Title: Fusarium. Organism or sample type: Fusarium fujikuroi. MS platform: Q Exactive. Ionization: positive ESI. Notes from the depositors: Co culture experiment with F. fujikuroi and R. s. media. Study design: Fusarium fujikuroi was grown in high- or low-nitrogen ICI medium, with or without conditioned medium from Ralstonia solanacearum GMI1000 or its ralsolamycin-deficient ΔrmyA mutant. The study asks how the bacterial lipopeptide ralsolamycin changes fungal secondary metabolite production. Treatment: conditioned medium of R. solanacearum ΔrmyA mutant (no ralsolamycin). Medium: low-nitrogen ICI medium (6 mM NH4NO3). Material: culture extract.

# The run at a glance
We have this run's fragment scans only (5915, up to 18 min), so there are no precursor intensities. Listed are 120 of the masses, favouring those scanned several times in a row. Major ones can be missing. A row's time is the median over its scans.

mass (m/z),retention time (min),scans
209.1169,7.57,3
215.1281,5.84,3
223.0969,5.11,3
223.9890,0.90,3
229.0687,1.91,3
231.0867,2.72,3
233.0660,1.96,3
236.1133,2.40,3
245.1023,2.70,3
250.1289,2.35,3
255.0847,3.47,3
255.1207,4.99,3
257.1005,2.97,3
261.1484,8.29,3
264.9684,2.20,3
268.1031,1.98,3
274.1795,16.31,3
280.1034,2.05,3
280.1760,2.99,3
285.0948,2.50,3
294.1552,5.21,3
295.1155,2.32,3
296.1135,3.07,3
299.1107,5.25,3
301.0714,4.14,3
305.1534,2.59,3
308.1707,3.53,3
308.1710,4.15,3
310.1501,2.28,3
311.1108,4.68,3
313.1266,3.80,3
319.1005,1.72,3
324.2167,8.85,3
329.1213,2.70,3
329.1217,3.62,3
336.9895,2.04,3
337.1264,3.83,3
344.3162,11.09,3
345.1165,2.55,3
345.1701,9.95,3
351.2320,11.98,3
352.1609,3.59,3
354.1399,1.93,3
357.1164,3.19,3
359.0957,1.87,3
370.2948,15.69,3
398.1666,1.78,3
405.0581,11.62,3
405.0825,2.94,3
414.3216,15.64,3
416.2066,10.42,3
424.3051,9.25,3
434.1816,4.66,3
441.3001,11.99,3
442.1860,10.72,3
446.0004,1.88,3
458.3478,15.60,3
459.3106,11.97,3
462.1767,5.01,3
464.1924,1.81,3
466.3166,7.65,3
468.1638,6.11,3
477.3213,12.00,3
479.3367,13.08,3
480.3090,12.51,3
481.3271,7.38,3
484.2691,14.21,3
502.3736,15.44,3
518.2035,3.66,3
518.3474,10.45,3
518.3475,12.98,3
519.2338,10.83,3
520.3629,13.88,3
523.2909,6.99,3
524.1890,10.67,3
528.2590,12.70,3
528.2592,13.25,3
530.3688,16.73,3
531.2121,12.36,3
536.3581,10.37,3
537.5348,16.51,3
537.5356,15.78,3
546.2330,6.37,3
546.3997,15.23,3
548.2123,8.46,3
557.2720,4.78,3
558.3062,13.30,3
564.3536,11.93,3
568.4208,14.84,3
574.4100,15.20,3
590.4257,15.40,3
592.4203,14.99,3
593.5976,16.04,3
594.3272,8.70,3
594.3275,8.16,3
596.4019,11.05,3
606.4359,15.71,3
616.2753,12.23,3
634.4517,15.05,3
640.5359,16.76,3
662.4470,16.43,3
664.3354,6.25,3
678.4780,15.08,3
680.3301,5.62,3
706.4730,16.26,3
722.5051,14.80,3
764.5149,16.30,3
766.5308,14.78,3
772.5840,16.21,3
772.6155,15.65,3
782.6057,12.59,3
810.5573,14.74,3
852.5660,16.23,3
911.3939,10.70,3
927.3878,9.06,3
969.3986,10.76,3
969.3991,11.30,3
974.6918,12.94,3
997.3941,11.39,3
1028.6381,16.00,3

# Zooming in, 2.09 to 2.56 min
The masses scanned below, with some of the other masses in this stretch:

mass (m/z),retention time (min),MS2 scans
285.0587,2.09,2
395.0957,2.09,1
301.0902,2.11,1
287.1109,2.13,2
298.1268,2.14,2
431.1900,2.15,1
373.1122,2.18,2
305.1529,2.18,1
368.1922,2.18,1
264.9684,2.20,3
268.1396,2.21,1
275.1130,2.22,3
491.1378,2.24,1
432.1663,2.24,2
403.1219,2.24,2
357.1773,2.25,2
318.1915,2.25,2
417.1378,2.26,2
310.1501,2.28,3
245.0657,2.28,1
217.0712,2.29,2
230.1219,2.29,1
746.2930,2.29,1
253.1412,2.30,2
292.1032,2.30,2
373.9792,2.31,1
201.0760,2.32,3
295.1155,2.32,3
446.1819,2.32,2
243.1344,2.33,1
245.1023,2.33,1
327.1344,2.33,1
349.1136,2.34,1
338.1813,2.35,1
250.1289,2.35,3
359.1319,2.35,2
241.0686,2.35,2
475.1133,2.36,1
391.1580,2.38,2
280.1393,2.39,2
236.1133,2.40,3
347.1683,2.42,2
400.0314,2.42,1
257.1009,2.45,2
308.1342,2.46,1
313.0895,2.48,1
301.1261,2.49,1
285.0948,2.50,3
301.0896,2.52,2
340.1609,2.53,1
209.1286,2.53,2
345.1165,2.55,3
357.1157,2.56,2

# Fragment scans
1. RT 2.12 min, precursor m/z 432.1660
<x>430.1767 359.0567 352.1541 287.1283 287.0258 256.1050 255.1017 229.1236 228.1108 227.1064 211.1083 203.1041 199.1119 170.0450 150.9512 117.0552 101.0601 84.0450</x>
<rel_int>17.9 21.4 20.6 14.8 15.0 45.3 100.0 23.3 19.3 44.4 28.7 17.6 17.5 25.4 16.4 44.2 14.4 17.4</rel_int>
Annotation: Fragments with one fitting formula: 117.0552 C5H9O3+, 101.0601 C5H9O2+, 84.0450 C4H6NO+. Possible markers: 84.0450 (glutamate or glutamine fragment). No formula scored well. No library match.

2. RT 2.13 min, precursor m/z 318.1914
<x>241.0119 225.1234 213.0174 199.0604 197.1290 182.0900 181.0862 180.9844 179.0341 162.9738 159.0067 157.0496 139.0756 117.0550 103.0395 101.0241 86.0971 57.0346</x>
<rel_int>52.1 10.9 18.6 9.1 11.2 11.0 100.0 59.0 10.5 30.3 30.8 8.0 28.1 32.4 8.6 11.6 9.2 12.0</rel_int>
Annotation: Fragments with one fitting formula: 117.0550 C5H9O3+, 103.0395 C4H7O3+, 101.0241 C4H5O3+, 86.0971 C5H12N+. No formula scored well. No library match.

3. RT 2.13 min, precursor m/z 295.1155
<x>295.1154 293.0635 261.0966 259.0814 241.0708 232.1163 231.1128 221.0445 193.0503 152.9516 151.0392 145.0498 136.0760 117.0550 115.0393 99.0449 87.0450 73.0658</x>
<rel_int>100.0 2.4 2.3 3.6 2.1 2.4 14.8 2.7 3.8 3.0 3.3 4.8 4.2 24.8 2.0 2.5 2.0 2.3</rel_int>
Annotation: Fragments with one fitting formula: 136.0760 C8H10NO+, 117.0550 C5H9O3+, 115.0393 C5H7O3+, 99.0449 C5H7O2+, 87.0450 C4H7O2+. Possible markers: 136.0760 (tyrosine immonium). No formula scored well. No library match.

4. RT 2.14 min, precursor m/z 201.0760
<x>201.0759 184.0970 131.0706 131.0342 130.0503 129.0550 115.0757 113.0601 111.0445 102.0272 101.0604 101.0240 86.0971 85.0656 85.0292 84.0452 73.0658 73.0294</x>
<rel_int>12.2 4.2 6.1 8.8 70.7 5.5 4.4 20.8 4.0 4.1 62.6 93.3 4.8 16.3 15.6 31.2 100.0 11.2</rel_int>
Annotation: Tentative composition C9H13O5+. Another ion of the same compound would help confirm this.
Assigned peaks: 73.0294 = C3H5O2+ | 73.0658 = C4H9O+ | 85.0292 = C4H5O2+ | 85.0656 = C5H9O+ | 101.0240 = C4H5O3+ | 101.0604 = C5H9O2+ | 113.0601 = C6H9O2+ loss of C3H4O3 | 115.0757 = C6H11O2+ loss of C3H2O3 | 129.0550 = C6H9O3+ loss of C3H4O2 | 131.0342 = C5H7O4+ loss of C4H6O | 131.0706 = C6H11O3+ loss of C3H2O2 | 201.0759 = C9H13O5+ precursor

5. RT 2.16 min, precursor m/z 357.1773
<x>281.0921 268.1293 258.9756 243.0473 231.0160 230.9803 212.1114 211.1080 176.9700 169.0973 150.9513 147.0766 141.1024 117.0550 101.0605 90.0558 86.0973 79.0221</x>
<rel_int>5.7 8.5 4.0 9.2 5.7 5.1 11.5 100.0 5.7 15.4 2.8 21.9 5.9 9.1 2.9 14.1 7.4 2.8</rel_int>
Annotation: Fragments with one fitting formula: 147.0766 C5H11N2O3+, 117.0550 C5H9O3+, 90.0558 C3H8NO2+, 86.0973 C5H12N+. Candidate ion formulas, none certain: C15H25N4O6+, score 0.44; C13H30N2O7P+, score 0.10. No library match.

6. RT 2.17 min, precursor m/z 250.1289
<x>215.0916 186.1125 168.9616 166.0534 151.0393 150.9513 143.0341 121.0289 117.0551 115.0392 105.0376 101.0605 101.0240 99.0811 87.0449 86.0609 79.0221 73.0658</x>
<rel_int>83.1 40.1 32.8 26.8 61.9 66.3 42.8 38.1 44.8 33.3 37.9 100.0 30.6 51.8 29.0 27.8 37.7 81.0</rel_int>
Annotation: Tentative composition C10H20NO6+.
Assigned peaks: 73.0658 = C4H9O+ | 87.0449 = C4H7O2+ | 99.0811 = C6H11O+ | 101.0240 = C4H5O3+ | 101.0605 = C5H9O2+ | 115.0392 = C5H7O3+ | 117.0551 = C5H9O3+ | 121.0289 = C7H5O2+ | 151.0393 = C8H7O3+ | 186.1125 = C9H16NO3+ loss of CH2O2 + H2O | 215.0916 = C10H15O5+ loss of H2O + NH3

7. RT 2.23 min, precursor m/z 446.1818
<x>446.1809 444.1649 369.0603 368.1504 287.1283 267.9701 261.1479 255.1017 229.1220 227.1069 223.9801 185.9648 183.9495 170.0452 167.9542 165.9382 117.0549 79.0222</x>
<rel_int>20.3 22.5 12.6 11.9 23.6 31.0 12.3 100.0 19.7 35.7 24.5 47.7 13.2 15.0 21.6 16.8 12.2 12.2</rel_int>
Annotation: Fragments with one fitting formula: 117.0549 C5H9O3+. No formula scored well. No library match.

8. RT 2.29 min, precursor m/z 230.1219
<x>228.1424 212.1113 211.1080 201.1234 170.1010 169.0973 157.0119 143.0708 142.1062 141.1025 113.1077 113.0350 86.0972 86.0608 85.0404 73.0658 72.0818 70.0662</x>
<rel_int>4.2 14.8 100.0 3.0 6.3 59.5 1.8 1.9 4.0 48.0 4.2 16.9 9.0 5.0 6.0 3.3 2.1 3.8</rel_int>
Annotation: Ion C10H17N2O4+, likely [M+H]+ of C10H16N2O4; structure open. The selected precursor is its M+1 isotope peak.

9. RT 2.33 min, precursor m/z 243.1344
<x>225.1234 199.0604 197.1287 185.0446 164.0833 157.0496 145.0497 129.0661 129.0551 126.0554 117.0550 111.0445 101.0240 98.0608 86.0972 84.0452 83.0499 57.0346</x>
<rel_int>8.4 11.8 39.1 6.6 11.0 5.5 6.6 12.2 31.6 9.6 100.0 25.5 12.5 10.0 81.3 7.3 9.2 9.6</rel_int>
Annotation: Tentative composition C11H19N2O4+. Likely class: Carboxylic acids and derivatives.
Assigned peaks: 57.0346 = C3H5O+ | 83.0499 = C5H7O+ | 84.0452 = C4H6NO+ | 86.0972 = C5H12N+ | 98.0608 = C5H8NO+ | 101.0240 = C4H5O3+ | 111.0445 = C6H7O2+ | 117.0550 = C5H9O3+ | 126.0554 = C6H8NO2+ | 129.0551 = C6H9O3+ | 129.0661 = C5H9N2O2+ | 145.0497 = C6H9O4+ loss of C5H10N2 | 157.0496 = C7H9O4+ loss of C4H10N2 | 164.0833 = C10H12O2+• | 197.1287 = C10H17N2O2+ loss of CH2O2 | 225.1234 = C11H17N2O3+ loss of H2O

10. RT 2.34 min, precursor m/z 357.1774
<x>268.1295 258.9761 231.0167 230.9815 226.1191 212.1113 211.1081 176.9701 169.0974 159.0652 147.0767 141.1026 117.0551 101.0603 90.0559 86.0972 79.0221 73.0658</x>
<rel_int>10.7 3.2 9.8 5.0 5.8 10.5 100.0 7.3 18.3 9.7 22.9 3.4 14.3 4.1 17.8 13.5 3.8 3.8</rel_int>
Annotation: Candidate ion formulas, none certain: C15H25N4O6+, score 0.53; C13H30N2O7P+, score 0.13. Top candidate: [M+H]+ of C15H24N4O6. Under C15H25N4O6+: fragments: 268.1295 C12H18N3O4+, 226.1191 C10H16N3O3+, 211.1081 C10H15N2O3+, 169.0974 C8H13N2O2+, 159.0652 C7H11O4+, 147.0767 C5H11N2O3+, 117.0551 C5H9O3+, 101.0603 C5H9O2+, 90.0559 C3H8NO2+, 86.0972 C5H12N+. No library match.

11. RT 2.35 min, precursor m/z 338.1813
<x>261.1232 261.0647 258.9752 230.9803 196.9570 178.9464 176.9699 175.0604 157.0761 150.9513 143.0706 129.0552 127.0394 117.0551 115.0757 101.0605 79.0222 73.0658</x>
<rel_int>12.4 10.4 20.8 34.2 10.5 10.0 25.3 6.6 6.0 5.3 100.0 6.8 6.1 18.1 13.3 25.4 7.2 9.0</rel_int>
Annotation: Fragments with one fitting formula: 157.0761 C10H9N2+, 143.0706 C7H11O3+, 129.0552 C6H9O3+, 127.0394 C6H7O3+, 117.0551 C5H9O3+, 115.0757 C6H11O2+, 101.0605 C5H9O2+. No formula scored well. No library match.

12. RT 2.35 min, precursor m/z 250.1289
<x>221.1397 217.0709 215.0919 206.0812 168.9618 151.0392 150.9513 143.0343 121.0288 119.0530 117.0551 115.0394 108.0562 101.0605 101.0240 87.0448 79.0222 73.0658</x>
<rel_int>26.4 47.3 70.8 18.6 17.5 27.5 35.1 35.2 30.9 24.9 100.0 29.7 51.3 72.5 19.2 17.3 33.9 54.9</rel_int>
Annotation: Tentative composition C10H20NO6+. A better scan would help confirm this.
Assigned peaks: 73.0658 = C4H9O+ | 87.0448 = C4H7O2+ | 101.0240 = C4H5O3+ | 101.0605 = C5H9O2+ | 115.0394 = C5H7O3+ | 117.0551 = C5H9O3+ | 121.0288 = C7H5O2+ | 151.0392 = C8H7O3+ | 215.0919 = C10H15O5+ loss of H2O + NH3

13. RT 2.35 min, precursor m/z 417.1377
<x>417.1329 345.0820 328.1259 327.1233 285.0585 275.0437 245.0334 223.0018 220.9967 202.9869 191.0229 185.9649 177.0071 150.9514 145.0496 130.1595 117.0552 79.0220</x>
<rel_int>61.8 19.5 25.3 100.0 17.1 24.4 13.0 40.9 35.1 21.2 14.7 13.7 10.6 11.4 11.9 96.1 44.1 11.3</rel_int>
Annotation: Fragments with one fitting formula: 130.1595 C8H20N+, 117.0552 C5H9O3+. No formula scored well. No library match.

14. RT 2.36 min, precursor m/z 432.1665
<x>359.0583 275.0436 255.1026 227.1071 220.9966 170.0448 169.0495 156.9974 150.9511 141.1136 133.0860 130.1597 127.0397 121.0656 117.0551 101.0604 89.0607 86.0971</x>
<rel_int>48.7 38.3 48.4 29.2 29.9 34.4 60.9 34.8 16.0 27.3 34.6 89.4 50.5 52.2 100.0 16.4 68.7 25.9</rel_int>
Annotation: Fragments with one fitting formula: 141.1136 C6H13N4+, 130.1597 C8H20N+, 127.0397 C6H7O3+, 121.0656 C8H9O+, 117.0551 C5H9O3+, 101.0604 C5H9O2+, 89.0607 C4H9O2+, 86.0971 C5H12N+. Possible markers: 89.0607 (polyethylene glycol unit), 86.0971 (leucine or isoleucine immonium). Candidate ion formulas, none certain: C22H26NO8+, score 0.19. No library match.

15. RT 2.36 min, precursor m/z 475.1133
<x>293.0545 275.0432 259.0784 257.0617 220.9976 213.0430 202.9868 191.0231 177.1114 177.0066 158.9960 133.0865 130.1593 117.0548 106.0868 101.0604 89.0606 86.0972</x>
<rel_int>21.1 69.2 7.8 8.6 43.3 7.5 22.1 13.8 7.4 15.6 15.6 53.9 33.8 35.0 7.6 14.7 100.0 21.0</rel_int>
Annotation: Fragments with one fitting formula: 133.0865 C6H13O3+, 130.1593 C8H20N+, 117.0548 C5H9O3+, 106.0868 C4H12NO2+, 101.0604 C5H9O2+, 89.0606 C4H9O2+, 86.0972 C5H12N+. Possible markers: 133.0865 (polyethylene glycol unit), 89.0606 (polyethylene glycol unit), 86.0972 (leucine or isoleucine immonium). Candidate ion formulas, none certain: C17H23N4O10S+, score 0.13. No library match.

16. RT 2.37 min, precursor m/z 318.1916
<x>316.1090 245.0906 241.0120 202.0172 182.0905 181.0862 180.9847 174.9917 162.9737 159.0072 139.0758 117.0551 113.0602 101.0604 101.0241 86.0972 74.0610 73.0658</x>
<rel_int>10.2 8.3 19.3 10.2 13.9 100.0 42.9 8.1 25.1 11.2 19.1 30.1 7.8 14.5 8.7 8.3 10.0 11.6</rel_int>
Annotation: Fragments with one fitting formula: 117.0551 C5H9O3+, 113.0602 C6H9O2+, 101.0604 C5H9O2+, 101.0241 C4H5O3+, 86.0972 C5H12N+, 74.0610 C3H8NO+, 73.0658 C4H9O+. No formula scored well. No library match.

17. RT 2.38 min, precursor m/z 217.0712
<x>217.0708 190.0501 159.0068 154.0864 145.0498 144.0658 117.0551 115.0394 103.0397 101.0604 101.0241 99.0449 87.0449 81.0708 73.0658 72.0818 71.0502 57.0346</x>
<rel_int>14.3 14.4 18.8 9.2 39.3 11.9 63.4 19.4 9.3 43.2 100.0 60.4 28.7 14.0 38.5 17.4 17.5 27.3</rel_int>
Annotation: Ion C9H13O6+, likely [M+H]+ of C9H12O6; structure open.
Assigned peaks: 57.0346 = C3H5O+ | 71.0502 = C4H7O+ | 73.0658 = C4H9O+ | 81.0708 = C6H9+ | 87.0449 = C4H7O2+ | 99.0449 = C5H7O2+ | 101.0241 = C4H5O3+ | 101.0604 = C5H9O2+ | 103.0397 = C4H7O3+ | 115.0394 = C5H7O3+ | 117.0551 = C5H9O3+ | 145.0498 = C6H9O4+ loss of C3H4O2 | 217.0708 = C9H13O6+ precursor

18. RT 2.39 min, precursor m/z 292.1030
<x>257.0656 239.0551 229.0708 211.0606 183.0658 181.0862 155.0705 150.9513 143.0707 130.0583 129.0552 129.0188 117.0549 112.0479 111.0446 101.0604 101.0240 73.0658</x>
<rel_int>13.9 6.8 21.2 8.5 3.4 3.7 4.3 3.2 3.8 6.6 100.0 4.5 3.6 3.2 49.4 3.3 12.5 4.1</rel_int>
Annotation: Candidate ion formulas, none certain: C11H18NO8+, score 0.83. Under C11H18NO8+: assigned product ions: 257.0656 C11H13O7+, 239.0551 C11H11O6+, 229.0708 C10H13O6+, 211.0606 C10H11O5+, 155.0705 C8H11O3+, 129.0552 C6H9O3+, 129.0188 C5H5O4+, 111.0446 C6H7O2+, 101.0240 C4H5O3+, 73.0658 C4H9O+. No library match.

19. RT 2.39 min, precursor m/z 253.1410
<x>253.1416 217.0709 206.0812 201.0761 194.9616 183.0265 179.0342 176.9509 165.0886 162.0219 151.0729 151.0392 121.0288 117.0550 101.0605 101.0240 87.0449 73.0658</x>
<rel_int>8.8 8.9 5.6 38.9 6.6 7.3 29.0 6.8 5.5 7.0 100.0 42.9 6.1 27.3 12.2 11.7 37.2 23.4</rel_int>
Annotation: Fragments with one fitting formula: 117.0550 C5H9O3+, 101.0605 C5H9O2+, 101.0240 C4H5O3+, 87.0449 C4H7O2+. No formula scored well. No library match.

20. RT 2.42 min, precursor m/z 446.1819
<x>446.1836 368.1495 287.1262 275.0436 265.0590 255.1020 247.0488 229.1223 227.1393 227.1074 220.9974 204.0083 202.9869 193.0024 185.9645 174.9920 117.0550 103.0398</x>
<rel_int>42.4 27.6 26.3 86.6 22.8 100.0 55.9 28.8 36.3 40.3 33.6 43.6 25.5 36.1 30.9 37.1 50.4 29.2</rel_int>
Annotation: Fragments with one fitting formula: 117.0550 C5H9O3+, 103.0398 C4H7O3+. No formula scored well. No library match.

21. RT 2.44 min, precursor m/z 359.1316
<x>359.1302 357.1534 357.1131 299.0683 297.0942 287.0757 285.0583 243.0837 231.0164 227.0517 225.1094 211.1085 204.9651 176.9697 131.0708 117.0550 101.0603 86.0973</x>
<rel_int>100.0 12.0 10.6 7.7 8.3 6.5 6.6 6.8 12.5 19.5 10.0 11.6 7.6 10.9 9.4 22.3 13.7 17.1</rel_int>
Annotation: Fragments with one fitting formula: 131.0708 C6H11O3+, 117.0550 C5H9O3+, 101.0603 C5H9O2+, 86.0973 C5H12N+. Possible markers: 86.0973 (leucine or isoleucine immonium). No formula scored well. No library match.

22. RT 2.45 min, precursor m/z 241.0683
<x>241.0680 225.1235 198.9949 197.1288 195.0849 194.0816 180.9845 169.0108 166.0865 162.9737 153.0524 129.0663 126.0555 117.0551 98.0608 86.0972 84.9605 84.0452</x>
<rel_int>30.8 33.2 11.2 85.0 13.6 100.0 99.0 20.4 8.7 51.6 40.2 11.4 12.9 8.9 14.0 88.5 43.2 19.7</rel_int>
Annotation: Fragments with one fitting formula: 129.0663 C5H9N2O2+, 117.0551 C5H9O3+. No formula scored well. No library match.

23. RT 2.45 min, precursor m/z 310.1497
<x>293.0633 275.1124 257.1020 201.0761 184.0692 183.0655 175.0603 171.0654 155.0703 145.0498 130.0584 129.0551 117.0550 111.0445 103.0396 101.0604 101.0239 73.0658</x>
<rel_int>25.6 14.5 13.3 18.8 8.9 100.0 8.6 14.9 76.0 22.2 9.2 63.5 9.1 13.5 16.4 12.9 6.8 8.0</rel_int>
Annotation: Ion C12H24NO8+, likely [M+NH4]+ of C12H20O8; structure open. A better scan would help confirm this.
Assigned peaks: 73.0658 = C4H9O+ | 101.0239 = C4H5O3+ | 101.0604 = C5H9O2+ | 103.0396 = C4H7O3+ | 111.0445 = C6H7O2+ | 117.0550 = C5H9O3+ | 129.0551 = C6H9O3+ | 145.0498 = C6H9O4+ | 155.0703 = C8H11O3+ | 175.0603 = C7H11O5+ | 183.0655 = C9H11O4+ | 201.0761 = C9H13O5+ | 257.1020 = C12H17O6+ loss of 2 H2O + NH3 | 275.1124 = C12H19O7+ loss of H2O + NH3

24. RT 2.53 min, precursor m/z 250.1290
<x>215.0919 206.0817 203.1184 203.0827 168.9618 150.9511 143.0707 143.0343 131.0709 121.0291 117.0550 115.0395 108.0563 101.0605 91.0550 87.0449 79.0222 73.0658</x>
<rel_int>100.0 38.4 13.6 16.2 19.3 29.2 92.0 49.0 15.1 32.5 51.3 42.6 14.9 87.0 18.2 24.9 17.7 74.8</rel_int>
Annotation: Tentative composition C10H20NO6+.
Assigned peaks: 73.0658 = C4H9O+ | 87.0449 = C4H7O2+ | 91.0550 = C7H7+ | 101.0605 = C5H9O2+ | 115.0395 = C5H7O3+ | 117.0550 = C5H9O3+ | 121.0291 = C7H5O2+ | 131.0709 = C6H11O3+ | 143.0707 = C7H11O3+ | 215.0919 = C10H15O5+ loss of H2O + NH3

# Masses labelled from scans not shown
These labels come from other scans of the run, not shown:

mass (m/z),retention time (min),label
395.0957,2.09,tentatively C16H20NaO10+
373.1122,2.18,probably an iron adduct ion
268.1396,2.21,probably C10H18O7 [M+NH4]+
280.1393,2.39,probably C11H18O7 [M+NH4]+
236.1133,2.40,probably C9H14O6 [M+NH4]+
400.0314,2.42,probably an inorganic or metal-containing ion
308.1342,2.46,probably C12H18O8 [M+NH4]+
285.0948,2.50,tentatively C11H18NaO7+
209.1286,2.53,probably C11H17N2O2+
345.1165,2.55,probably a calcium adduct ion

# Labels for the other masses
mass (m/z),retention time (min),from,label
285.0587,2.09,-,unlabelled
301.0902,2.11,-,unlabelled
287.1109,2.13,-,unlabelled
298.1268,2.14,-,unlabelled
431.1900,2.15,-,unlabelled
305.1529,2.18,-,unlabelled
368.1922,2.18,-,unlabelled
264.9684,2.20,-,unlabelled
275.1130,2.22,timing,probably [M+H-H2O]+ of the molecule that gives 310.1501 (C12H20O8)
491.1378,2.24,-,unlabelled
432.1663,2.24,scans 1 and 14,unlabelled
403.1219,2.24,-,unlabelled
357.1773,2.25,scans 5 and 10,unlabelled
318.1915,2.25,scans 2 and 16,unlabelled
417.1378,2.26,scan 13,unlabelled
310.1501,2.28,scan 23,probably C12H20O8 [M+NH4]+
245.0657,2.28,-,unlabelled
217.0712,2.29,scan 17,probably C9H12O6 [M+H]+
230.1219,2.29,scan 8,perhaps an isotope peak of C10H17N2O4+
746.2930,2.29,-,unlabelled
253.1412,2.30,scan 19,unlabelled
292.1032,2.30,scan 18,unlabelled
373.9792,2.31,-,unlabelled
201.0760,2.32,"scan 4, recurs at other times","tentatively C9H13O5+ (perhaps background, or a peak's tail)"
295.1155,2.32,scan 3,unlabelled
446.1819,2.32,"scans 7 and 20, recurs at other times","unlabelled (perhaps background, or a peak's tail)"
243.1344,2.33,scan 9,tentatively C11H19N2O4+
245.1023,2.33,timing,probably [M+H-H2O]+ of the molecule that gives 280.1393 (C11H18O7)
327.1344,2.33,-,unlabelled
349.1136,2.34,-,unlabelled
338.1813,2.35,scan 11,unlabelled
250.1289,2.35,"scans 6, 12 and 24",tentatively C10H20NO6+
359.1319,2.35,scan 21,unlabelled
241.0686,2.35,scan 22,unlabelled
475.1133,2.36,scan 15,unlabelled
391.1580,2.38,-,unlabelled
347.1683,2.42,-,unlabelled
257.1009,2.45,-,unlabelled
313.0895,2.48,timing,probably [M+Na]+ of the molecule that gives 308.1342 (C12H18O8)
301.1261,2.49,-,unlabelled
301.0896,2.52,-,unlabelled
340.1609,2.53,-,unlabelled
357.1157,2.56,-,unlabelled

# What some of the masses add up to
- At 2.28 min, 2 masses probably come from one molecule, C12H20O8: 310.1501 [M+NH4]+ and 275.1130 [M+H-H2O]+.
- At 2.39 min, 2 masses probably come from one molecule, C11H18O7: 280.1393 [M+NH4]+ and 245.1023 [M+H-H2O]+.
- At 2.46 min, 2 masses probably come from one molecule, C12H18O8: 308.1342 [M+NH4]+ and 313.0895 [M+Na]+.